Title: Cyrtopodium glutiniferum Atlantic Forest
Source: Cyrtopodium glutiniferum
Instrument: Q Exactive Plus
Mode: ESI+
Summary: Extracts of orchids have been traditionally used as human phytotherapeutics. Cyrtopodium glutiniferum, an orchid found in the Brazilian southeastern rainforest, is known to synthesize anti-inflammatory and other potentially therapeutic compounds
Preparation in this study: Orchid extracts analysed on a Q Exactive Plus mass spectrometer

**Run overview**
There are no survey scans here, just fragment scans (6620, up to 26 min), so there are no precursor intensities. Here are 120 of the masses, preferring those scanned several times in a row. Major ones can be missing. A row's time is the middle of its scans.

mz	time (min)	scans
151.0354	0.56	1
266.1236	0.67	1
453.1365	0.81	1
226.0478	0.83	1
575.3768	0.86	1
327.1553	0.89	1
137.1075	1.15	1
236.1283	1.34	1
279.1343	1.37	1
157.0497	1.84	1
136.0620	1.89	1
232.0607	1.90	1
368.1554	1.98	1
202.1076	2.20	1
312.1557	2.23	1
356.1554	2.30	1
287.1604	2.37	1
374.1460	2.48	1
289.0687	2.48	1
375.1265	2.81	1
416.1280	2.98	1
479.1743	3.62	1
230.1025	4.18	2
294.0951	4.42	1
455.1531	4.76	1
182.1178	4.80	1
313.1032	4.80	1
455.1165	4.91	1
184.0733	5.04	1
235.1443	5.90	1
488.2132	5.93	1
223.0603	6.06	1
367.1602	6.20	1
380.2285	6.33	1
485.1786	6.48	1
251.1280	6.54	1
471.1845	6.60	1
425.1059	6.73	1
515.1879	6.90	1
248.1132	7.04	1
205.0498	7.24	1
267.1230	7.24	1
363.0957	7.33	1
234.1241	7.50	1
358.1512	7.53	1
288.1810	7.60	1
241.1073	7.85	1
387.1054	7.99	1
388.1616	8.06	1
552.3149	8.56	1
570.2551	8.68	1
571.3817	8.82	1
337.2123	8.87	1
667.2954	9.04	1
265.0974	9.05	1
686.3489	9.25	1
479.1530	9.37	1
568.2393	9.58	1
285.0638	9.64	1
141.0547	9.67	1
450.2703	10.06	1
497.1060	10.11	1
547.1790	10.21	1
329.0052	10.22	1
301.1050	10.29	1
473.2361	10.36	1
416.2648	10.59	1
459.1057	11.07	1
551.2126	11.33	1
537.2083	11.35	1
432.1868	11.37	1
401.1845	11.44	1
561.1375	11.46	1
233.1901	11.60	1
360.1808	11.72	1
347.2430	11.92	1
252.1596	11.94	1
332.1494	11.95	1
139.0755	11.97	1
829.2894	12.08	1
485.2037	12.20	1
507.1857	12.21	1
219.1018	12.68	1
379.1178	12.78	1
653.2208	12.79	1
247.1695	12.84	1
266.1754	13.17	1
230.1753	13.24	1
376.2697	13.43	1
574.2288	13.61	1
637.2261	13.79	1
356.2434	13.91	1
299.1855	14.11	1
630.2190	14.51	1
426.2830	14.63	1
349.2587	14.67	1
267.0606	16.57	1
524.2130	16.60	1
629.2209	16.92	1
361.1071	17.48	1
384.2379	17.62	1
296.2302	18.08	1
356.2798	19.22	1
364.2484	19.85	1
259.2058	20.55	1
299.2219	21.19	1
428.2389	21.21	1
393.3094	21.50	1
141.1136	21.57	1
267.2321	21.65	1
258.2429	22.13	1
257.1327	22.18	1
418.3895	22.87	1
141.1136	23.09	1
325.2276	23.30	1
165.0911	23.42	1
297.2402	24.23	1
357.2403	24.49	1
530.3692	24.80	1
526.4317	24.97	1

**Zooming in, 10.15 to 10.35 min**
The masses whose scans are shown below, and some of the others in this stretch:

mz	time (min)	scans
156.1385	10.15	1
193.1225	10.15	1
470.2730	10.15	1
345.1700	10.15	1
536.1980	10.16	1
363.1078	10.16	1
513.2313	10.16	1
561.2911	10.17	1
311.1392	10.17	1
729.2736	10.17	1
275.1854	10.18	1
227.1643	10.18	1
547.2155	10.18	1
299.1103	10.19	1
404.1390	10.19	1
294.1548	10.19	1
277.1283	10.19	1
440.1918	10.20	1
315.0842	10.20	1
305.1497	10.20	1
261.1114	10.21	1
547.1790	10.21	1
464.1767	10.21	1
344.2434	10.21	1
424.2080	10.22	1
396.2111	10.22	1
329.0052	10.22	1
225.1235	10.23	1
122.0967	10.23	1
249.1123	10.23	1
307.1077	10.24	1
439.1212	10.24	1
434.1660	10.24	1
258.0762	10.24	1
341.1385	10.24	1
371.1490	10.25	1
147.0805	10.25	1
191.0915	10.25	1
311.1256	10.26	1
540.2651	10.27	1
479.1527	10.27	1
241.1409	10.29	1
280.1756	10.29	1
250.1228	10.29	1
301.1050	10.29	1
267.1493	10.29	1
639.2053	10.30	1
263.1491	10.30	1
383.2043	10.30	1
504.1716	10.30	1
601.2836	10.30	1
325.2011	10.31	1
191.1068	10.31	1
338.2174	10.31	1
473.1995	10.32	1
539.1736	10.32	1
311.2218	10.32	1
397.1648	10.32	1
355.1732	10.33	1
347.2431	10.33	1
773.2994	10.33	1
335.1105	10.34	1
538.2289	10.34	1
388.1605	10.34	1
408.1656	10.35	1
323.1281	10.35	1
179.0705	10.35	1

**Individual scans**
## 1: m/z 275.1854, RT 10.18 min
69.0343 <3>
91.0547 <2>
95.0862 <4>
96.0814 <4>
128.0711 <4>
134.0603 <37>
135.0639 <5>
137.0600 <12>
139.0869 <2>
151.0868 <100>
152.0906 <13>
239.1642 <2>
Ion formula probably C14H27O5+. A better scan would help confirm this. Some main peaks are unassigned, so the spectrum may be mixed.

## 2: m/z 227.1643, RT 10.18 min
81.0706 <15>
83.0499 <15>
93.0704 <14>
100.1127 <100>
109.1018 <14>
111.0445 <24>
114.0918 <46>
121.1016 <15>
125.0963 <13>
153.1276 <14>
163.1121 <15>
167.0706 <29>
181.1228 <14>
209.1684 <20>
Likely formula C13H22O3 ([M+H]+, ion C13H23O3+).
Peak assignments: 81.0706 C6H9+ | 83.0499 C5H7O+ | 93.0704 C7H9+ | 109.1018 C8H13+ | 111.0445 C6H7O2+ | 121.1016 C9H13+ | 125.0963 C8H13O+ | 153.1276 C10H17O+ loss of C3H6O2 | 163.1121 C11H15O+ | 181.1228 C11H17O2+ loss of C2H6O

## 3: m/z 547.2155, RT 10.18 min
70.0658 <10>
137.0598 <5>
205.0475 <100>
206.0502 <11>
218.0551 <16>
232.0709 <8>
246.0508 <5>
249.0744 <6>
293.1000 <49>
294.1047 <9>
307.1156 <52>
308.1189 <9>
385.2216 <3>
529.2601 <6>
Likely formula C26H36O11 ([M+Na]+, ion C26H36NaO11+).
Peak assignments: 137.0598 C8H9O2+ | 205.0475 C9H10NaO4+ | 218.0551 C10H11NaO4+• | 249.0744 C11H14NaO5+ | 293.1000 C13H18NaO6+ | 307.1156 C14H20NaO6+

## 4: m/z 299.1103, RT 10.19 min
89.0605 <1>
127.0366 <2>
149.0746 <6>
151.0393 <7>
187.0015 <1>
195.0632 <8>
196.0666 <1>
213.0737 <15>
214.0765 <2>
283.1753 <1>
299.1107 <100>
Likely formula C12H20O7 ([M+Na]+, ion C12H20NaO7+).
Structure candidates for C12H20O7 [M+Na]+, most likely first: 3R-[3R-(3R-Hydroxybutyryloxy)-butyryloxy)buteric acid, CC(O)CC(=O)OC(C)CC(=O)OC(C)CC(=O)O: 37% | something else: 63%
Peak assignments: 89.0605 C4H9O2+ | 127.0366 C4H8NaO3+ | 151.0393 C8H7O3+ | 195.0632 C8H12NaO4+ | 213.0737 C8H14NaO5+ loss of C4H6O2 | 299.1107 C12H20NaO7+ precursor

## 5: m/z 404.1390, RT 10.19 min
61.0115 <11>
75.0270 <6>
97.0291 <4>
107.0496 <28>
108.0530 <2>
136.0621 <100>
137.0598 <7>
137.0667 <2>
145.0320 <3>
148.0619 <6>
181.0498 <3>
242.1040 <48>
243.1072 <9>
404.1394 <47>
Low-mass fragments fit 136.0621 C5H6N5+, 107.0496 C7H7O+. Commonly read as 136.0621 (protonated adenine), though other structures fit. Tentative formulas, best first: C18H22N5O4S+, score 0.37.

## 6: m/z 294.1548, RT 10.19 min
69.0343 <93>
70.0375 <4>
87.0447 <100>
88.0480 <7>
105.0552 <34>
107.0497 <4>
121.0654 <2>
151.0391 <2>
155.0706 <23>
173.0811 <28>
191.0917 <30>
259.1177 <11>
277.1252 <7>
Appears at about the same time as scan 4, and together they fit one molecule, C12H20O7, as [M+Na]+ there and [M+NH4]+ here. [M+NH4]+ of C12H20O7, probably 3R-[3R-(3R-Hydroxybutyryloxy)-butyryloxy)buteric acid, CC(O)CC(=O)OC(C)CC(=O)OC(C)CC(=O)O.
Structure candidates for C12H20O7 [M+NH4]+, most likely first: 3R-[3R-(3R-Hydroxybutyryloxy)-butyryloxy)buteric acid, CC(O)CC(=O)OC(C)CC(=O)OC(C)CC(=O)O: 71% | 2-[3-(4-hydroxybutanoyloxy)butanoyloxy]butanoic acid, CCC(OC(=O)CC(C)OC(=O)CCCO)C(=O)O: 4% | something else: 25%
Peak assignments: 69.0343 C4H5O+ | 87.0447 C4H7O2+ | 105.0552 C4H9O3+ | 155.0706 C8H11O3+ | 173.0811 C8H13O4+ | 191.0917 C8H15O5+ | 259.1177 C12H19O6+ loss of H2O + NH3

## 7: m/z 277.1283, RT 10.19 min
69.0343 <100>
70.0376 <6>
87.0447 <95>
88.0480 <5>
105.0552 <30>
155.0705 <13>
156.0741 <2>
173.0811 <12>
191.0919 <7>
Comes out with scan 6, and together they fit one molecule, C12H20O7, as [M+NH4]+ there and [M+H]+ here. [M+H]+ of C12H20O7, probably 3R-[3R-(3R-Hydroxybutyryloxy)-butyryloxy)buteric acid, CC(O)CC(=O)OC(C)CC(=O)OC(C)CC(=O)O. Class: Carboxylic acids and derivatives.
Structure candidates for C12H20O7 [M+H]+, most likely first: 3R-[3R-(3R-Hydroxybutyryloxy)-butyryloxy)buteric acid, CC(O)CC(=O)OC(C)CC(=O)OC(C)CC(=O)O: 76% | something else: 24%
Peak assignments: 69.0343 C4H5O+ | 87.0447 C4H7O2+ | 105.0552 C4H9O3+ | 155.0705 C8H11O3+ | 173.0811 C8H13O4+ | 191.0919 C8H15O5+ loss of C4H6O2

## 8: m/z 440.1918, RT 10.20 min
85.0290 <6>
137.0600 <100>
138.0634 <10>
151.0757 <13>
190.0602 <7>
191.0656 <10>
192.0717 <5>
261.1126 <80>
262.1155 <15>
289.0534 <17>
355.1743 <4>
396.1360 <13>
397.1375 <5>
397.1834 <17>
[M+NH4]+ of C21H26O9; a weak lead is COc1cc(CCc2cc(O)cc(OC3OC(CO)C(O)C(O)C3O)c2)ccc1O or something close to it. Class: Stilbenes.
Peak assignments: 85.0290 C4H5O2+ | 137.0600 C8H9O2+ | 151.0757 C9H11O2+ | 261.1126 C15H17O4+

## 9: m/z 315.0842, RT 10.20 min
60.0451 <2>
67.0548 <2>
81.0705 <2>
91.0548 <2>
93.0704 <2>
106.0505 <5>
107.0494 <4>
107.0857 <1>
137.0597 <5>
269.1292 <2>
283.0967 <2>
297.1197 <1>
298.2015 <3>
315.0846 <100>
Comes out with scan 6, and together they fit one molecule, C12H20O7, as [M+NH4]+ there and [M+K]+ here. Without that clue: Likely formula C15H16O6 ([M+Na]+, ion C15H16NaO6+).
Peak assignments: 67.0548 C5H7+ | 81.0705 C6H9+ | 91.0548 C7H7+ | 93.0704 C7H9+ | 107.0494 C7H7O+ | 107.0857 C8H11+ | 137.0597 C8H9O2+ | 315.0846 C15H16NaO6+ precursor

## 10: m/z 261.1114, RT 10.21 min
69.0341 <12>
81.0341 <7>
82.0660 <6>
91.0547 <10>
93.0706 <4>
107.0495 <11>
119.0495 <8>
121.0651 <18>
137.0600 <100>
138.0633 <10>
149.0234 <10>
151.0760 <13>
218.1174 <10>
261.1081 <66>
Low-mass fragments fit 151.0760 C9H11O2+, 121.0651 C8H9O+, 107.0495 C7H7O+, 91.0547 C7H7+, 81.0341 C5H5O+, 69.0341 C4H5O+. Tentative formulas, best first: C10H18ClN4O2+, score 0.08. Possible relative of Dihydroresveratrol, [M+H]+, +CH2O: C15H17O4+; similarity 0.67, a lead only.

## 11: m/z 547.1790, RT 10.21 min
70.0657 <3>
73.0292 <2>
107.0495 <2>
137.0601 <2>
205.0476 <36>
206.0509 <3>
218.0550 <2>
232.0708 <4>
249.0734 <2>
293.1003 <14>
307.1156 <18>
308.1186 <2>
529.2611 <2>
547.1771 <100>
Low-mass fragments fit 107.0495 C7H7O+, 70.0657 C4H8N+.

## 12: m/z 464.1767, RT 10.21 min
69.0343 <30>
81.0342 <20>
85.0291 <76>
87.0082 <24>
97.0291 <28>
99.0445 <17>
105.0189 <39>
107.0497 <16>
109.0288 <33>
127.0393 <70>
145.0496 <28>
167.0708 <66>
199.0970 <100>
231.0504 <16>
Ion formula C19H30NO12+; adduct and structure open.
Peak assignments: 69.0343 C4H5O+ | 81.0342 C5H5O+ | 85.0291 C4H5O2+ | 87.0082 C3H3O3+ | 97.0291 C5H5O2+ | 99.0445 C5H7O2+ | 105.0189 C3H5O4+ | 107.0497 C7H7O+ | 109.0288 C6H5O2+ | 127.0393 C6H7O3+ | 145.0496 C6H9O4+ | 167.0708 C9H11O3+ | 199.0970 C10H15O4+ | 231.0504 C9H11O7+

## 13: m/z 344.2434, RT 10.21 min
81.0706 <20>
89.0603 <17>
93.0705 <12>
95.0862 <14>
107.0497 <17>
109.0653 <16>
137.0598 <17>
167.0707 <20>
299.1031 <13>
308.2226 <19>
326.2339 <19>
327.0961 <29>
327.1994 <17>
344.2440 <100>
Likely formula C18H33NO5 ([M+H]+, ion C18H34NO5+).
Peak assignments: 81.0706 C6H9+ | 93.0705 C7H9+ | 95.0862 C7H11+ | 107.0497 C7H7O+ | 109.0653 C7H9O+ | 137.0598 C8H9O2+ | 167.0707 C9H11O3+ | 308.2226 C18H30NO3+ loss of 2 H2O | 326.2339 C18H32NO4+ loss of H2O | 344.2440 C18H34NO5+ precursor

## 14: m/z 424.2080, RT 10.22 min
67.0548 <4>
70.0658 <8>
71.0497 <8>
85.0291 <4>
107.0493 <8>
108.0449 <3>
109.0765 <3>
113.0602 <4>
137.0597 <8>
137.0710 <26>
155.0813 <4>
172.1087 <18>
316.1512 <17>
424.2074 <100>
Low-mass fragments fit 172.1087 C7H14N3O2+, 113.0602 C6H9O2+, 109.0765 C6H9N2+, 108.0449 C6H6NO+, 107.0493 C7H7O+, 85.0291 C4H5O2+, 71.0497 C4H7O+, 70.0658 C4H8N+, 67.0548 C5H7+. Commonly read as 70.0658 (proline immonium), though other structures fit.

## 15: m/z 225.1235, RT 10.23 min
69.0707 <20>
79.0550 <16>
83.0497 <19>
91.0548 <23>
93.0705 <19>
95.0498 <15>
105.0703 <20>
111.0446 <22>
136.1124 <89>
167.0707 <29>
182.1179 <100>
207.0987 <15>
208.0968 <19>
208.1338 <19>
Likely formula C11H16N2O3 ([M+H]+, ion C11H17N2O3+).
Peak assignments: 69.0707 C5H9+ | 79.0550 C6H7+ | 83.0497 C5H7O+ | 91.0548 C7H7+ | 93.0705 C7H9+ | 95.0498 C6H7O+ | 105.0703 C8H9+ | 111.0446 C6H7O2+ | 136.1124 C9H14N+ loss of C2H3NO3 | 167.0707 C9H11O3+ loss of C2H6N2 | 182.1179 C10H16NO2+ loss of HNCO | 208.0968 C11H14NO3+ loss of NH3

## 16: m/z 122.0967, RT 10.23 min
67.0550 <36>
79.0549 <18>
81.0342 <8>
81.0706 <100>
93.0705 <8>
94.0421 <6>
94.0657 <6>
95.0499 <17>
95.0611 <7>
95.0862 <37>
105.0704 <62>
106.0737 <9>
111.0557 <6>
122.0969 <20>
Ion formula C8H12N+; adduct and structure open. May be an in-source fragment.
Peak assignments: 67.0550 C5H7+ loss of C3H5N | 79.0549 C6H7+ loss of C2H5N | 81.0706 C6H9+ loss of C2H3N | 93.0705 C7H9+ loss of CH3N | 94.0657 C6H8N+ loss of C2H4 | 95.0862 C7H11+ loss of HCN | 105.0704 C8H9+ loss of NH3 | 122.0969 C8H12N+ precursor

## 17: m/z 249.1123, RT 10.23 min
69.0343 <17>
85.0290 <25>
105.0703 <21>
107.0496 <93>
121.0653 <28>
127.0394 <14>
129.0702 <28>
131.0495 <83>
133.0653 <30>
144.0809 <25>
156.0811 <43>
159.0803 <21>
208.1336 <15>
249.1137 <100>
Ion formula C14H17O4+; adduct and structure open.
Peak assignments: 69.0343 C4H5O+ | 85.0290 C4H5O2+ | 105.0703 C8H9+ | 107.0496 C7H7O+ | 121.0653 C8H9O+ | 127.0394 C6H7O3+ | 129.0702 C10H9+ | 131.0495 C9H7O+ | 133.0653 C9H9O+ | 159.0803 C11H11O+ loss of C3H6O3 | 249.1137 C14H17O4+ precursor

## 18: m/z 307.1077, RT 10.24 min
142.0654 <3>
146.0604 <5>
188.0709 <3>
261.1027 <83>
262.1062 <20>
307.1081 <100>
Likely formula C18H14N2O3 ([M+H]+, ion C18H15N2O3+).
Peak assignments: 146.0604 C9H8NO+ | 261.1027 C17H13N2O+ loss of CH2O2 | 307.1081 C18H15N2O3+ precursor

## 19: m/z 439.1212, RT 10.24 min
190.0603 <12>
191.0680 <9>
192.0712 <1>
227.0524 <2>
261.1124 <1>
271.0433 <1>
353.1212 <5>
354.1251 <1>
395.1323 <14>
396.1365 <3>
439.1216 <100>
Likely formula C18H24O11 ([M+Na]+, ion C18H24NaO11+).
Structure candidates for C18H24O11 [M+Na]+, most likely first: COc1cc(C)cc(OC)c1OC1OC(COC(=O)CC(=O)O)C(O)C(O)C1O (in silico): 15% | COc1cc(CCO)ccc1OC1OC(COC(=O)CC(=O)O)C(O)C(O)C1O (in silico): 3% | something else: 82%
Peak assignments: 190.0603 C9H11NaO3+• | 191.0680 C9H12NaO3+ | 261.1124 C15H17O4+ | 271.0433 C9H12NaO8+ | 353.1212 C15H22NaO8+ loss of C3H2O3 | 395.1323 C17H24NaO9+ loss of CO2 | 439.1216 C18H24NaO11+ precursor

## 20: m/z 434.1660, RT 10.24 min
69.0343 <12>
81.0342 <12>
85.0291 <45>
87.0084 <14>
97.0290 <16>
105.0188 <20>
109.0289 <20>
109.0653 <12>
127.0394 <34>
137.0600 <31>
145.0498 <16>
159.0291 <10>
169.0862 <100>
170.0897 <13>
Appears at about the same time as scan 19, and together they fit one molecule, C18H24O11, as [M+Na]+ there and [M+NH4]+ here. The ion is then C18H28NO11+.
Peak assignments: 69.0343 C4H5O+ | 81.0342 C5H5O+ | 85.0291 C4H5O2+ | 87.0084 C3H3O3+ | 97.0290 C5H5O2+ | 105.0188 C3H5O4+ | 109.0289 C6H5O2+ | 109.0653 C7H9O+ | 127.0394 C6H7O3+ | 137.0600 C8H9O2+ | 145.0498 C6H9O4+ | 159.0291 C6H7O5+ | 169.0862 C9H13O3+

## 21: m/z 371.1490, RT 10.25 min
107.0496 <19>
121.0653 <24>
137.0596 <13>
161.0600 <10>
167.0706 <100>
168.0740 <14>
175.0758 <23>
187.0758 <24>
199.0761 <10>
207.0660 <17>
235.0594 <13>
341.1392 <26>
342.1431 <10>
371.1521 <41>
Ion formula probably C21H23O6+.
Structure candidates for C21H24O7 [M+H-H2O]+, most likely first: Simulanol, COc1cc(C2Oc3c(OC)cc(C=CCO)cc3C2CO)cc(OC)c1O: 20% | something else: 80%
Peak assignments: 107.0496 C7H7O+ | 121.0653 C8H9O+ | 137.0596 C8H9O2+ | 161.0600 C10H9O2+ | 167.0706 C9H11O3+ | 175.0758 C11H11O2+ | 187.0758 C12H11O2+ | 199.0761 C13H11O2+ | 207.0660 C11H11O4+ | 341.1392 C20H21O5+ loss of CH2O | 371.1521 C21H23O6+ precursor

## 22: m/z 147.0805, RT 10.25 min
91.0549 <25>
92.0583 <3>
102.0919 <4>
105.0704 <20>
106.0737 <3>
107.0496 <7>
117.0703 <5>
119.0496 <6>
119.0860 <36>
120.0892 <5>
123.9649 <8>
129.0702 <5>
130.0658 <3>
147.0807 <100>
Ion formula C10H11O+; adduct and structure open.
Peak assignments: 91.0549 C7H7+ loss of C3H4O | 105.0704 C8H9+ loss of C2H2O | 107.0496 C7H7O+ loss of C3H4 | 117.0703 C9H9+ loss of CH2O | 119.0496 C8H7O+ loss of C2H4 | 119.0860 C9H11+ loss of CO | 129.0702 C10H9+ loss of H2O | 147.0807 C10H11O+ precursor

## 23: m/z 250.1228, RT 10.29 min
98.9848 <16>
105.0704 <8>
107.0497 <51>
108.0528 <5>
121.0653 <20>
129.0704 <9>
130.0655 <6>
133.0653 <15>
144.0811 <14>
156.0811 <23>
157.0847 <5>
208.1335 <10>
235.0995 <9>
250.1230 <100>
Ion formula C17H16NO+; adduct and structure open.
Peak assignments: 105.0704 C8H9+ | 107.0497 C7H7O+ | 121.0653 C8H9O+ | 129.0704 C10H9+ | 130.0655 C9H8N+ | 133.0653 C9H9O+ | 144.0811 C10H10N+ | 156.0811 C11H10N+ loss of C6H6O | 235.0995 C16H13NO+• | 250.1230 C17H16NO+ precursor

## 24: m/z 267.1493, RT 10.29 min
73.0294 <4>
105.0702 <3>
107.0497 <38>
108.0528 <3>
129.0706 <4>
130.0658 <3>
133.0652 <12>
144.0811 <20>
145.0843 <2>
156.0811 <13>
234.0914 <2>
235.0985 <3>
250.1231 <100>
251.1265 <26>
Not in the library, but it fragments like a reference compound (c1coc(CNCCc2c[nH]c3ccccc23)c1) offset by +26.0157 = +C2H2. That gives C17H18N2O ([M+H]+). The link is tentative.
Peak assignments: 107.0497 C7H7O+ | 130.0658 C9H8N+ | 133.0652 C9H9O+ | 144.0811 C10H10N+ | 156.0811 C11H10N+ | 250.1231 C17H16NO+ loss of NH3

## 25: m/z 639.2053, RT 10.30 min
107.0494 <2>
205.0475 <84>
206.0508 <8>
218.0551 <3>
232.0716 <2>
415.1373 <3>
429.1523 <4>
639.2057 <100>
Likely formula C31H36O13 ([M+Na]+, ion C31H36NaO13+).
Peak assignments: 205.0475 C9H10NaO4+ | 415.1373 C20H24NaO8+ | 639.2057 C31H36NaO13+ precursor

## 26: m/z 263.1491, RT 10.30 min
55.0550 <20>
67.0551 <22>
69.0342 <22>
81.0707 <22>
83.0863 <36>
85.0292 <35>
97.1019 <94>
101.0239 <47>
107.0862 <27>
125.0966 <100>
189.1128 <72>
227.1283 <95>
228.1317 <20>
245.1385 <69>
Tentative: MG 9:1;O2 (C12H22O6, [M+H]+). The places of the oxygens and of any double bond are not determined. Belongs to monoacylglycerol.
Peak assignments: 55.0550 C4H7+ | 67.0551 C5H7+ | 69.0342 C4H5O+ | 81.0707 C6H9+ | 83.0863 C6H11+ | 97.1019 C7H13+ | 107.0862 C8H11+ | 125.0966 C8H13O+ | 189.1128 C9H17O4+ loss of C3H6O2 | 227.1283 C12H19O4+ loss of 2 H2O | 245.1385 C12H21O5+ loss of H2O

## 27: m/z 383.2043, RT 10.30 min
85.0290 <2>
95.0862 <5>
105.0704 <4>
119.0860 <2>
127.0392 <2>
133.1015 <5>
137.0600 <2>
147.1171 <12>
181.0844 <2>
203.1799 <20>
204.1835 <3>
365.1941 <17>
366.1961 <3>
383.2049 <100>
Likely formula C18H32O7 ([M+Na]+, ion C18H32NaO7+).
Peak assignments: 85.0290 C4H5O2+ | 95.0862 C7H11+ | 105.0704 C8H9+ | 119.0860 C9H11+ | 127.0392 C6H7O3+ | 133.1015 C10H13+ | 137.0600 C8H9O2+ | 147.1171 C11H15+ | 181.0844 C8H14NaO3+ | 203.1799 C15H23+ | 365.1941 C18H30NaO6+ loss of H2O | 383.2049 C18H32NaO7+ precursor

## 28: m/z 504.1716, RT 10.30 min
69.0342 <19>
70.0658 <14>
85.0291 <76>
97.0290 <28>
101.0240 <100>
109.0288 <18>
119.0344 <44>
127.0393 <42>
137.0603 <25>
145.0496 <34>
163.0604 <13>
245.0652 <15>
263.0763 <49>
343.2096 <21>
Likely formula C21H26O13 ([M+NH4]+, ion C21H30NO13+).
Peak assignments: 69.0342 C4H5O+ | 85.0291 C4H5O2+ | 97.0290 C5H5O2+ | 101.0240 C4H5O3+ | 109.0288 C6H5O2+ | 119.0344 C4H7O4+ | 127.0393 C6H7O3+ | 137.0603 C8H9O2+ | 145.0496 C6H9O4+ | 163.0604 C6H11O5+ | 263.0763 C10H15O8+

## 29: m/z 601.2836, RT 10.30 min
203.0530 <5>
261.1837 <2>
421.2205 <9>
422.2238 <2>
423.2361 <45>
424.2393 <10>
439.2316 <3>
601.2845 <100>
Likely formula C27H46O13 ([M+Na]+, ion C27H46NaO13+).
Peak assignments: 203.0530 C6H12NaO6+ | 421.2205 C21H34NaO7+ | 423.2361 C21H36NaO7+ | 439.2316 C21H36NaO8+ | 601.2845 C27H46NaO13+ precursor

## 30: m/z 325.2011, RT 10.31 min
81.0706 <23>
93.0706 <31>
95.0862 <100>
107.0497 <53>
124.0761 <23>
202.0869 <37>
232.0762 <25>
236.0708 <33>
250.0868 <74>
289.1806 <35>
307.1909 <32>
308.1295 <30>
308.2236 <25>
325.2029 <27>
Ion formula C18H29O5+; adduct and structure open.
Peak assignments: 81.0706 C6H9+ | 93.0706 C7H9+ | 95.0862 C7H11+ | 107.0497 C7H7O+ | 289.1806 C18H25O3+ loss of 2 H2O | 307.1909 C18H27O4+ loss of H2O | 325.2029 C18H29O5+ precursor

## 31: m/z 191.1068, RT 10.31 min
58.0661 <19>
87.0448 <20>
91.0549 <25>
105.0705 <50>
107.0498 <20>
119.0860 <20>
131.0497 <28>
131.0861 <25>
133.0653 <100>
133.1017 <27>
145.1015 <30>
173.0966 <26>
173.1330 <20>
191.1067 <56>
Ion formula C12H15O2+; adduct and structure open.
Peak assignments: 87.0448 C4H7O2+ | 91.0549 C7H7+ | 105.0705 C8H9+ loss of C4H6O2 | 107.0498 C7H7O+ loss of C5H8O | 119.0860 C9H11+ loss of C3H4O2 | 131.0497 C9H7O+ loss of C3H8O | 131.0861 C10H11+ loss of C2H4O2 | 133.0653 C9H9O+ loss of C3H6O | 133.1017 C10H13+ loss of C2H2O2 | 145.1015 C11H13+ loss of CH2O2 | 173.0966 C12H13O+ loss of H2O | 191.1067 C12H15O2+ precursor

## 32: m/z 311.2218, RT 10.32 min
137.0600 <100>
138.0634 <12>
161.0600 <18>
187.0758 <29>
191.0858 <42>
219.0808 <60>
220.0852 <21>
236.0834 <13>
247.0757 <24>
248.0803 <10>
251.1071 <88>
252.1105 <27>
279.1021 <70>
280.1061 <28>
Ion formula probably C18H31O4+. Some main peaks are unassigned, so the spectrum may be mixed.

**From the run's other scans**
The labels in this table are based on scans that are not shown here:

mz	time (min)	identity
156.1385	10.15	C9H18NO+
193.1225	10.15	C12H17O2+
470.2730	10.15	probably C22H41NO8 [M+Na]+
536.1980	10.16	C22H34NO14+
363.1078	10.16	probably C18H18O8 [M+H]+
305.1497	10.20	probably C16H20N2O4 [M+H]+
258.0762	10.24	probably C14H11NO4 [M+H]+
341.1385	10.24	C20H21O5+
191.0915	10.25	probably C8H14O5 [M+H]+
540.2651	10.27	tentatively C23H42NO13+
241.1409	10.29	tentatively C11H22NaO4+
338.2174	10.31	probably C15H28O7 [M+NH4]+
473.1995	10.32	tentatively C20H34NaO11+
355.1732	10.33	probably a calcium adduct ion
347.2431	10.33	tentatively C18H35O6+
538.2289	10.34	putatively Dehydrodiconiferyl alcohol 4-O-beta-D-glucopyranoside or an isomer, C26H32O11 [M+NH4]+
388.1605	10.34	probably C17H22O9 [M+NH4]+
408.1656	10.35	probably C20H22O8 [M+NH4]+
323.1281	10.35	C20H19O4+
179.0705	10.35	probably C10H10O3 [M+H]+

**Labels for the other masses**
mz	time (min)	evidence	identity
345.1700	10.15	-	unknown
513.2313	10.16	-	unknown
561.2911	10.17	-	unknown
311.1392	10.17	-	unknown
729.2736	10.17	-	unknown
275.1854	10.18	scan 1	tentatively C14H27O5+ (the spectrum may be mixed)
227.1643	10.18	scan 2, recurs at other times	probably C13H22O3 [M+H]+ (perhaps background, or a peak's tail)
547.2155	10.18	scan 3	probably C26H36O11 [M+Na]+
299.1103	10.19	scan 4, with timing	probably [M+Na]+ of the molecule that gives 277.1283 (C12H20O7)
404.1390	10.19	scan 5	unknown
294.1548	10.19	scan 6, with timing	probably [M+NH4]+ of the molecule that gives 277.1283 (C12H20O7)
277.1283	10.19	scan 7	likely 3R-[3R-(3R-Hydroxybutyryloxy)-butyryloxy)buteric acid, C12H20O7 [M+H]+
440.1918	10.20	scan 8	tentatively COc1cc(CCc2cc(O)cc(OC3OC(CO)C(O)C(O)C3O)c2)ccc1O or an isomer, C21H26O9 [M+NH4]+
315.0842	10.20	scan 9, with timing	probably C15H16O6 [M+Na]+, though it may just be [M+K]+ of the molecule that gives 277.1283 (C12H20O7)
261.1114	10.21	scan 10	unknown
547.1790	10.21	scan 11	unknown
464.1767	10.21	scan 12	C19H30NO12+
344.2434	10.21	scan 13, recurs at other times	probably C18H33NO5 [M+H]+ (perhaps background, or a peak's tail)
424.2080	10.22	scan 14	unknown
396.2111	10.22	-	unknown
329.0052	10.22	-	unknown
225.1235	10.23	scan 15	probably C11H16N2O3 [M+H]+
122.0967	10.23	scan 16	C8H12N+
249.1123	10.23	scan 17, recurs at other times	C14H17O4+ (perhaps background, or a peak's tail)
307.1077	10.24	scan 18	probably C18H14N2O3 [M+H]+
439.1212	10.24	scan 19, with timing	probably [M+Na]+ of the molecule that gives 434.1660 (C18H24O11)
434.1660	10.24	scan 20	probably C18H24O11 [M+NH4]+
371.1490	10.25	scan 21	tentatively C21H23O6+
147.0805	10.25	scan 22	C10H11O+
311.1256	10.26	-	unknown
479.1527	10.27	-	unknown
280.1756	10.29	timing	probably [M+NH4]+ of the molecule that gives 263.1491 (tentatively MG 9:1;O2 or an isomer)
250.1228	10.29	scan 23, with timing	probably [M+H-NH3]+ of the molecule that gives 267.1493 (C17H18N2O)
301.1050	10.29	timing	probably [M+K]+ of the molecule that gives 263.1491 (tentatively MG 9:1;O2 or an isomer)
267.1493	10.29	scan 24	probably C17H18N2O [M+H]+
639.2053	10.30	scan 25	probably C31H36O13 [M+Na]+
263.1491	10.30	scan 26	tentatively MG 9:1;O2 or an isomer, C12H22O6 [M+H]+
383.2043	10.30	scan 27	probably C18H32O7 [M+Na]+
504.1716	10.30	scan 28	probably C21H26O13 [M+NH4]+
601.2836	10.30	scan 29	probably C27H46O13 [M+Na]+
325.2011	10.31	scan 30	C18H29O5+
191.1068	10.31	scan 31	C12H15O2+
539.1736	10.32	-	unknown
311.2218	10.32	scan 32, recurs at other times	tentatively C18H31O4+ (the spectrum may be mixed) (perhaps background, or a peak's tail)
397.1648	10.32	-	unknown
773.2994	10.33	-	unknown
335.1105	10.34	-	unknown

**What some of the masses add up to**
- At 10.19 min, 3 masses probably come from one molecule, likely 3R-[3R-(3R-Hydroxybutyryloxy)-butyryloxy)buteric acid (C12H20O7): 277.1283 [M+H]+, 299.1103 [M+Na]+ and 294.1548 [M+NH4]+.
- At 10.24 min, 2 masses probably come from one molecule, C18H24O11: 434.1660 [M+NH4]+ and 439.1212 [M+Na]+.
- At 10.29 min, 2 masses probably come from one molecule, C17H18N2O: 267.1493 [M+H]+ and 250.1228 [M+H-NH3]+.
- At 10.30 min, 3 masses probably come from one molecule, tentatively MG 9:1;O2 or an isomer (C12H22O6): 263.1491 [M+H]+, 280.1756 [M+NH4]+ and 301.1050 [M+K]+.